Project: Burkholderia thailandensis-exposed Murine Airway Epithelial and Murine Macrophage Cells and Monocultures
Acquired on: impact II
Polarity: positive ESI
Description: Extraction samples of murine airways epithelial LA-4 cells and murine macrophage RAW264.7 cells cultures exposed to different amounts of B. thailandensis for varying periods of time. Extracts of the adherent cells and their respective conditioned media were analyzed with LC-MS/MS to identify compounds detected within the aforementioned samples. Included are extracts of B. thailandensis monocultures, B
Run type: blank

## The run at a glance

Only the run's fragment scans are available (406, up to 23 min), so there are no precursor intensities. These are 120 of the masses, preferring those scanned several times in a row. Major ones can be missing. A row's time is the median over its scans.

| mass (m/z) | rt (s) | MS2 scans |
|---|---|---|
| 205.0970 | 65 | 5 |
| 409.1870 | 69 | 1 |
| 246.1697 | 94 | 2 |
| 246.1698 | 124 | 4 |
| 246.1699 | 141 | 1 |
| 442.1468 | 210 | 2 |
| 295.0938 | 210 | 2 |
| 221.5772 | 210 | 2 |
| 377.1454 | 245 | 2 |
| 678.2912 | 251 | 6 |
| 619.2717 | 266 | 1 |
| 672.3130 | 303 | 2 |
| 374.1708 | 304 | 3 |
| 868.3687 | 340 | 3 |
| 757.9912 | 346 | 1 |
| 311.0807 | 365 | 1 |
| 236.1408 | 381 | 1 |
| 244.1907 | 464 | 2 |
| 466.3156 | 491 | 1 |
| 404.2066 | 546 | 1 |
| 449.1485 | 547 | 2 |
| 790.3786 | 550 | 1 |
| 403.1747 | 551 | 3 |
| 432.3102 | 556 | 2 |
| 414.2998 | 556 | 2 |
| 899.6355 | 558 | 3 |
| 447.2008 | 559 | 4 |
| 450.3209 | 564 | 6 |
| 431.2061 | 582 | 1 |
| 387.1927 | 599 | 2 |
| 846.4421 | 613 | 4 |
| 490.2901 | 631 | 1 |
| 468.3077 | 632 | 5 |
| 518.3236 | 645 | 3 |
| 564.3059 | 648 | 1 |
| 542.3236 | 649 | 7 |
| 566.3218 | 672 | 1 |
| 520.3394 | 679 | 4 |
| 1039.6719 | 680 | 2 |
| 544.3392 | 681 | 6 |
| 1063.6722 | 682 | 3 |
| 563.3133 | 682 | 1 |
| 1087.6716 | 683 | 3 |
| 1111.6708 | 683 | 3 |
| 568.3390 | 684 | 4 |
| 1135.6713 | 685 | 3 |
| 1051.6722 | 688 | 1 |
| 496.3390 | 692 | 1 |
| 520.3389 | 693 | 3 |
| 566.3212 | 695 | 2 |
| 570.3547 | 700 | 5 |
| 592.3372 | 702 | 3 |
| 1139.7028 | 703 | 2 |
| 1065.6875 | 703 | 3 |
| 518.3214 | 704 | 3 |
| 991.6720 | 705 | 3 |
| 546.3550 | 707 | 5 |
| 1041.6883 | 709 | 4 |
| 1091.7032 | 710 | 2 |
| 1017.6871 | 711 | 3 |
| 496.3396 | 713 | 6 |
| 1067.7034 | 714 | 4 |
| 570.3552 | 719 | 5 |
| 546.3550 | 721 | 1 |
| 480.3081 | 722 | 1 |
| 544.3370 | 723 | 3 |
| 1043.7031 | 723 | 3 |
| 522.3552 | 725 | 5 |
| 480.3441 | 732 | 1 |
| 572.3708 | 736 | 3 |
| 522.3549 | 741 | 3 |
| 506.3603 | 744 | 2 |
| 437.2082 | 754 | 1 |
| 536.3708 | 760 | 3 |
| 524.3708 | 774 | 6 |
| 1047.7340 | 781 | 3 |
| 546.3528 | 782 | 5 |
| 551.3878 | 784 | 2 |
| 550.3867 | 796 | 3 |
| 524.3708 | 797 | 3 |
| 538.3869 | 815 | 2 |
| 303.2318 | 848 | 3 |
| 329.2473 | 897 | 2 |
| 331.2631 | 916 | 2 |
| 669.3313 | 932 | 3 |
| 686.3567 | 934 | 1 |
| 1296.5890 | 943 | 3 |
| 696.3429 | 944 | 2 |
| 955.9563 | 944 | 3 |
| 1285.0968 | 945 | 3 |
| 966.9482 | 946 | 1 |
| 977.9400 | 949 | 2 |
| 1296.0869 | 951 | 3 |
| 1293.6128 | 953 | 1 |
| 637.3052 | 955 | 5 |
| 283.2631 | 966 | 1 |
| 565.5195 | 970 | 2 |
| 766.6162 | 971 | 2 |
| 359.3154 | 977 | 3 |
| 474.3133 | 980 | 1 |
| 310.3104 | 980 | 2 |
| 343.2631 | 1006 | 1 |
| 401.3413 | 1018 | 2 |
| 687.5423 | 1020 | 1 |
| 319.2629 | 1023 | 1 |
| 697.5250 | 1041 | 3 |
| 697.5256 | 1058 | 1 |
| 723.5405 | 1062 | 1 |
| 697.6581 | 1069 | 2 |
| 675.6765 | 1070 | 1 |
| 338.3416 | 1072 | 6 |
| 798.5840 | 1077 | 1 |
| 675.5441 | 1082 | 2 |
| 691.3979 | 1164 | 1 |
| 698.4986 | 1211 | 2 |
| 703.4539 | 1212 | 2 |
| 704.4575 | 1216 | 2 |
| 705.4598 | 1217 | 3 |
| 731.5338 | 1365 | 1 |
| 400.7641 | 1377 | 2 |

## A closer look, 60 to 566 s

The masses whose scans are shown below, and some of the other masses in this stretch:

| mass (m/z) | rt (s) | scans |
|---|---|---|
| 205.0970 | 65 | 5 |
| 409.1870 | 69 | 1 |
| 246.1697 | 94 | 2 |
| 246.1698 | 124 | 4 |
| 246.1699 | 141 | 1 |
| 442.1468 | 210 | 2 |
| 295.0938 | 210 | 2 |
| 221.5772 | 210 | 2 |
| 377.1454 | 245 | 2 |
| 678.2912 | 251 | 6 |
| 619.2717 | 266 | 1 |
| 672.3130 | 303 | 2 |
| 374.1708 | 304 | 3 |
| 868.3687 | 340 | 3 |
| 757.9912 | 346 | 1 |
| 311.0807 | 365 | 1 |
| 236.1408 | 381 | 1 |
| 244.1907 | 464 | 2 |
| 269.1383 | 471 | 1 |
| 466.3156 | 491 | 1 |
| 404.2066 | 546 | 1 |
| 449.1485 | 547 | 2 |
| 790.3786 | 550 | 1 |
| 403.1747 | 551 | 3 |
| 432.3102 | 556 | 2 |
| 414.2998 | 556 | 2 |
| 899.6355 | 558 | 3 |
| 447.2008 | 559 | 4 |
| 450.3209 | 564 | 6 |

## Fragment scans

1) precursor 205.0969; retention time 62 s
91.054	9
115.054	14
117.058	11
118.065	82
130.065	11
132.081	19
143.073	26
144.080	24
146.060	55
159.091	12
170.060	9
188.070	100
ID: Neutral formula C11H12N2O2 ([M+H]+); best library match Tryptophan, SMILES NC(Cc1c[nH]c2ccccc12)C(=O)O. Class: Indoles and derivatives.
Peaks: 91.054 C7H7+; 115.054 C9H7+ (loss of C2H6N2O2); 117.058 C8H7N+•; 118.065 C8H8N+ (loss of C3H5NO2); 130.065 C9H8N+ indolylmethyl (quinolinium); 132.081 C9H10N+ (loss of C2H3NO2); 143.073 C10H9N+•; 144.080 C10H10N+ (loss of CH3NO2); 146.060 C9H8NO+ (loss of C2H5NO); 159.091 C10H11N2+ tryptophan immonium; 170.060 C11H8NO+ (loss of H2O + NH3); 188.070 C11H10NO2+ (loss of NH3)

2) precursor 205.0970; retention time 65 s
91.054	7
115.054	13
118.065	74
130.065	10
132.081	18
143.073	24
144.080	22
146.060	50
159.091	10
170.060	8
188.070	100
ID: [M+H]+, C11H12N2O2, NC(Cc1c[nH]c2ccccc12)C(=O)O, Tryptophan [level 2]. Compound class: Organoheterocyclic compounds / Indoles and derivatives.
Peaks: 91.054 C7H7+; 115.054 C9H7+ (loss of C2H6N2O2); 118.065 C8H8N+ (loss of C3H5NO2); 130.065 C9H8N+ indolylmethyl (quinolinium); 132.081 C9H10N+ (loss of C2H3NO2); 143.073 C10H9N+•; 144.080 C10H10N+ (loss of CH3NO2); 146.060 C9H8NO+ (loss of C2H5NO); 159.091 C10H11N2+ tryptophan immonium; 170.060 C11H8NO+ (loss of H2O + NH3); 188.070 C11H10NO2+ (loss of NH3)

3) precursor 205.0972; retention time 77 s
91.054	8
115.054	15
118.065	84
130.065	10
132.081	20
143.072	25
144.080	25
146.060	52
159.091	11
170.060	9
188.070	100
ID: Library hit: Tryptophan; C11H12N2O2; [M+H]+; [nH]1cc(CC(N)C(=O)O)c2ccccc12. Compound class: Organoheterocyclic compounds > Indoles and derivatives.
Peaks: 91.054 C7H7+; 115.054 C9H7+ (loss of C2H6N2O2); 118.065 C8H8N+ (loss of C3H5NO2); 130.065 C9H8N+ indolylmethyl (quinolinium); 132.081 C9H10N+ (loss of C2H3NO2); 143.072 C10H9N+•; 144.080 C10H10N+ (loss of CH3NO2); 146.060 C9H8NO+ (loss of C2H5NO); 159.091 C10H11N2+ tryptophan immonium; 170.060 C11H8NO+ (loss of H2O + NH3); 188.070 C11H10NO2+ (loss of NH3)

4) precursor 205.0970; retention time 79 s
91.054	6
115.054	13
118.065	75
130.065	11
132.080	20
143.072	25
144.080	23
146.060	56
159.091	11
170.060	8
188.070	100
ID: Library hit: Tryptophan; C11H12N2O2; [M+H]+; NC(Cc1c[nH]c2ccccc12)C(=O)O. (Organoheterocyclic compounds / Indoles and derivatives).
Peaks: 91.054 C7H7+; 115.054 C9H7+ (loss of C2H6N2O2); 118.065 C8H8N+ (loss of C3H5NO2); 130.065 C9H8N+ indolylmethyl (quinolinium); 132.080 C9H10N+ (loss of C2H3NO2); 143.072 C10H9N+•; 144.080 C10H10N+ (loss of CH3NO2); 146.060 C9H8NO+ (loss of C2H5NO); 159.091 C10H11N2+ tryptophan immonium; 170.060 C11H8NO+ (loss of H2O + NH3); 188.070 C11H10NO2+ (loss of NH3)

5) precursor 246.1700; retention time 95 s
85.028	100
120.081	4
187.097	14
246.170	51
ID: The ion is C12H24NO4+.
Peaks: 85.028 C4H5O2+; 120.081 C8H10N+; 187.097 C9H15O4+ (loss of C3H9N); 246.170 precursor

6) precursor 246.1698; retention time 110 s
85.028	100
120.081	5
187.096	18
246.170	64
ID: The ion is C12H24NO4+.
Peaks: 85.028 C4H5O2+; 120.081 C8H10N+; 187.096 C9H15O4+ (loss of C3H9N); 246.170 precursor

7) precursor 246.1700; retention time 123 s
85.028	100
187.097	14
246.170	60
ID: The ion is C12H24NO4+.
Peaks: 85.028 C4H5O2+; 187.097 C9H15O4+ (loss of C3H9N); 246.170 precursor

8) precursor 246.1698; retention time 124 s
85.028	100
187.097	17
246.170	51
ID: The ion is C12H24NO4+.
Peaks: 85.028 C4H5O2+; 187.097 C9H15O4+ (loss of C3H9N); 246.170 precursor

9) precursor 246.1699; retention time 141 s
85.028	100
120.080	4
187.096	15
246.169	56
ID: The ion is C12H24NO4+.
Peaks: 85.028 C4H5O2+; 120.080 C8H10N+; 187.096 C9H15O4+ (loss of C3H9N); 246.169 precursor

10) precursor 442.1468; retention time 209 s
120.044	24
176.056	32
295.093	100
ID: Best structure, with high confidence: folic acid, Nc1nc(=O)c2nc(CNc3ccc(C(=O)NC(CCC(=O)O)C(=O)O)cc3)cnc2[nH]1 (C19H19N7O6, [M+H]+). Likely class: Carboxylic acids and derivatives.
Peaks: 120.044 C7H6NO+; 176.056 C7H6N5O+; 295.093 C14H11N6O2+
Chance of each structure for C19H19N7O6 [M+H]+: folic acid, Nc1nc(=O)c2nc(CNc3ccc(C(=O)NC(CCC(=O)O)C(=O)O)cc3)cnc2[nH]1 (0.98); something else (0.02)

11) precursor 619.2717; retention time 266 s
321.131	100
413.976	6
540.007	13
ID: Best ion formula, uncertain: C30H44NaO12+.
Peaks: 321.131 C15H22NaO6+

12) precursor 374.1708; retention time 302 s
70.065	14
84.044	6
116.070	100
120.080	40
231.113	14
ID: The ion is C19H24N3O5+.
Peaks: 70.065 C4H8N+; 84.044 C4H6NO+; 116.070 C5H10NO2+; 120.080 C8H10N+; 231.113 C13H15N2O2+

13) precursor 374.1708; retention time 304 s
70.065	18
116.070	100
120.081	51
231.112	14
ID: The ion is C19H24N3O5+.
Peaks: 70.065 C4H8N+; 116.070 C5H10NO2+; 120.081 C8H10N+; 231.112 C13H15N2O2+

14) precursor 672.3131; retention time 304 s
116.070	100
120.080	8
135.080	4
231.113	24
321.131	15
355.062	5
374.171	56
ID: By mass alone: 120.080 C8H10N+, 116.070 C5H10NO2+.

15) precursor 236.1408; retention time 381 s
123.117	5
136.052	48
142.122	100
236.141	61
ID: Best ion formula, uncertain: C11H23ClNO2+.
Peaks: 123.117 C9H15+; 136.052 C5H11ClNO+; 142.122 C8H16NO+ (loss of C3H7ClO); 236.141 precursor
Chance of each structure for C11H22ClNO2 [M+H]+: CC1(C)CC(O)CC(C)(C)N1OCCCl (in silico) (0.20); something else (0.80)

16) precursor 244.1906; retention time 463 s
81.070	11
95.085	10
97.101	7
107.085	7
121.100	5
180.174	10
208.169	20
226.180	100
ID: C13H26NO3+; most likely C13H25NO3 as [M+H]+. No structure assigned. Likely class: Fatty Acyls.
Peaks: 81.070 C6H9+; 95.085 C7H11+; 97.101 C7H13+; 107.085 C8H11+; 121.100 C9H13+; 180.174 C12H22N+ (loss of CH2O2 + H2O); 208.169 C13H22NO+ (loss of 2 H2O); 226.180 C13H24NO2+ (loss of H2O)
Chance of each structure for C13H25NO3 [M+H]+: 13-amino-13-oxotridecanoic acid, NC(=O)CCCCCCCCCCCC(=O)O (in silico) (0.21); something else (0.79)

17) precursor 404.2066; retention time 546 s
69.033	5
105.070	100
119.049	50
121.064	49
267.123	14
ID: The ion is C22H30NO6+. This scan alone may not settle the call.
Peaks: 69.033 C4H5O+; 105.070 C8H9+; 119.049 C8H7O+; 121.064 C8H9O+; 267.123 C14H19O5+

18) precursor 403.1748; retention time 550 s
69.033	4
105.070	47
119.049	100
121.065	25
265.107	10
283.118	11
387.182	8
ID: C22H27O7+; most likely C22H26O7 as [M+H]+. No structure assigned. Likely class: Benzene and substituted derivatives.
Peaks: 69.033 C4H5O+; 105.070 C8H9+; 119.049 C8H7O+; 121.065 C8H9O+; 265.107 C14H17O5+
Chance of each structure for C22H26O7 [M+H]+: Cc1ccc(C2OC3COC(c4ccc(CO)cc4)OC3C(C(O)CO)O2)cc1 (in silico) (0.06); Cc1ccc(C2OCC3OC(c4ccc(CO)cc4)OC(C(O)CO)C3O2)cc1 (in silico) (0.04); Cc1ccc(C(=O)OCC(O)C(O)C(O)C2COC(c3ccc(C)cc3)O2)cc1 (in silico) (0.04); something else (0.86)

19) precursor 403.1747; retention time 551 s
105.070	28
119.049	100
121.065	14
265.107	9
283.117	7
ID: C22H27O7+; most likely C22H26O7 as [M+H]+. No structure assigned. Likely class: Benzene and substituted derivatives.
Peaks: 105.070 C8H9+; 119.049 C8H7O+; 121.065 C8H9O+; 265.107 C14H17O5+; 283.117 C14H19O6+
Chance of each structure for C22H26O7 [M+H]+: Cc1ccc(C2OC3COC(c4ccc(CO)cc4)OC3C(C(O)CO)O2)cc1 (in silico) (0.06); Cc1ccc(C2OCC3OC(c4ccc(CO)cc4)OC(C(O)CO)C3O2)cc1 (in silico) (0.04); Cc1ccc(C(=O)OCC(O)C(O)C(O)C2COC(c3ccc(C)cc3)O2)cc1 (in silico) (0.04); something else (0.86)

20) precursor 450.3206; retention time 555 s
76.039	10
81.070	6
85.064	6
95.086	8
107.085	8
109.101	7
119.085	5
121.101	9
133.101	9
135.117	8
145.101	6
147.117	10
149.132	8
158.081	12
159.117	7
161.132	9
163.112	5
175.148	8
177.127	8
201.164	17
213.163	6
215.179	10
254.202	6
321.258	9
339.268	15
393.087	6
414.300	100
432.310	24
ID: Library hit: Glycoursodeoxycholic acid; C26H43NO5; [M+H]+; CC(CCC(=O)NCC(=O)O)C1CCC2C3C(O)CC4CC(O)CCC4(C)C3CCC12C. Could also be glycodeoxycholic acid (CC(CCC(=O)NCC(=O)O)C1CCC2C3CCC4CC(O)CCC4(C)C3CC(O)C12C). Belongs to Steroids and steroid derivatives.
Peaks: 76.039 C2H6NO2+; 81.070 C6H9+; 85.064 C5H9O+; 95.086 C7H11+; 107.085 C8H11+; 109.101 C8H13+; 119.085 C9H11+; 121.101 C9H13+; 133.101 C10H13+; 135.117 C10H15+; 145.101 C11H13+; 147.117 C11H15+; 149.132 C11H17+; 158.081 C7H12NO3+; 159.117 C12H15+; 161.132 C12H17+; 163.112 C11H15O+; 175.148 C13H19+; 177.127 C12H17O+; 201.164 C15H21+; 213.163 C16H21+; 215.179 C16H23+; 321.258 C24H33+; 339.268 C24H35O+; 414.300 C26H40NO3+ (loss of 2 H2O); 432.310 C26H42NO4+ (loss of H2O)

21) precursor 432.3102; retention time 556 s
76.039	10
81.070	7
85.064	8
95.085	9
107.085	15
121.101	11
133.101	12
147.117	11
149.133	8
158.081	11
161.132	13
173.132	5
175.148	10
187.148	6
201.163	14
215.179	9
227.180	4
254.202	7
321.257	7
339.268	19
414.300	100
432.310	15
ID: The ion is C26H42NO4+. Likely class: Steroids and steroid derivatives. Possibly formed in the source.
Peaks: 76.039 C2H6NO2+; 81.070 C6H9+; 85.064 C5H9O+; 95.085 C7H11+; 107.085 C8H11+; 121.101 C9H13+; 133.101 C10H13+; 147.117 C11H15+; 149.133 C11H17+; 158.081 C7H12NO3+; 161.132 C12H17+; 173.132 C13H17+; 175.148 C13H19+; 187.148 C14H19+; 201.163 C15H21+; 215.179 C16H23+; 321.257 C24H33+; 339.268 C24H35O+ (loss of C2H7NO3); 414.300 C26H40NO3+ (loss of H2O); 432.310 precursor

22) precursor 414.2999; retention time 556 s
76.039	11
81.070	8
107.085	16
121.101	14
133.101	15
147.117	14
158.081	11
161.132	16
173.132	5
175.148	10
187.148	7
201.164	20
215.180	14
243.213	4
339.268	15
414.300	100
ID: The ion is C26H40NO3+. Likely class: Steroids and steroid derivatives. Possibly formed in the source.
Peaks: 76.039 C2H6NO2+; 81.070 C6H9+; 107.085 C8H11+; 121.101 C9H13+; 133.101 C10H13+; 147.117 C11H15+; 158.081 C7H12NO3+; 161.132 C12H17+; 173.132 C13H17+; 175.148 C13H19+; 187.148 C14H19+; 201.164 C15H21+; 215.180 C16H23+; 339.268 C24H35O+ (loss of C2H5NO2); 414.300 precursor

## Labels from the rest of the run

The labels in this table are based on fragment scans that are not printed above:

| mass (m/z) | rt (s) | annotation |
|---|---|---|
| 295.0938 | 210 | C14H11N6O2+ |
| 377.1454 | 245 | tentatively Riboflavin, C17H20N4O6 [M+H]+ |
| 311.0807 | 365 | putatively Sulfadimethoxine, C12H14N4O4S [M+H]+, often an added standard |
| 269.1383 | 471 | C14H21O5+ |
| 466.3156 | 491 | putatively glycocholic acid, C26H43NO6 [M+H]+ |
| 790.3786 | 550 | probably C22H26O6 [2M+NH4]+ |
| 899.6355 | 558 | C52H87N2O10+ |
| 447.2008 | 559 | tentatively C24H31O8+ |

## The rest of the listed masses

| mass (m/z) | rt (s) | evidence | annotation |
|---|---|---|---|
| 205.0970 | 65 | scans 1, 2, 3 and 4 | putatively Tryptophan, C11H12N2O2 [M+H]+ |
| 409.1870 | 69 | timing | probably [2M+H]+ of the molecule that gives 205.0970 (putatively Tryptophan) |
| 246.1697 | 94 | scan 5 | C12H24NO4+ |
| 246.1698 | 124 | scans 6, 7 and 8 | C12H24NO4+ |
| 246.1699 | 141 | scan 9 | C12H24NO4+ |
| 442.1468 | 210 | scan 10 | folic acid, C19H19N7O6 [M+H]+ |
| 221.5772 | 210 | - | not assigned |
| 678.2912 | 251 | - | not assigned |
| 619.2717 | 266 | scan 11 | tentatively C30H44NaO12+ |
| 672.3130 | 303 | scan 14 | not assigned |
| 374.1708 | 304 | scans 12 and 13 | C19H24N3O5+ |
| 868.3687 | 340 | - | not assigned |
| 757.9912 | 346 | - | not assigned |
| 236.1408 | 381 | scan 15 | tentatively C11H23ClNO2+ |
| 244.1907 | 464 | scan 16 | probably C13H25NO3 [M+H]+ |
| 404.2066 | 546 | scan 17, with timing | probably [M+NH4]+ of the molecule that gives 790.3786 (C22H26O6) |
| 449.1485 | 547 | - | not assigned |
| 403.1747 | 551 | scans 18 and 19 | probably C22H26O7 [M+H]+ |
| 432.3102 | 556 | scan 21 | C26H42NO4+ |
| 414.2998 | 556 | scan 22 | C26H40NO3+ |
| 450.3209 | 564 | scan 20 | putatively Glycoursodeoxycholic acid or an isomer, C26H43NO5 [M+H]+ |

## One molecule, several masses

- At 65 s, 2 masses probably come from one molecule, putatively Tryptophan (C11H12N2O2): 205.0970 [M+H]+ and 409.1870 [2M+H]+.
- At 550 s, 2 masses probably come from one molecule, C22H26O6: 790.3786 [2M+NH4]+ and 404.2066 [M+NH4]+.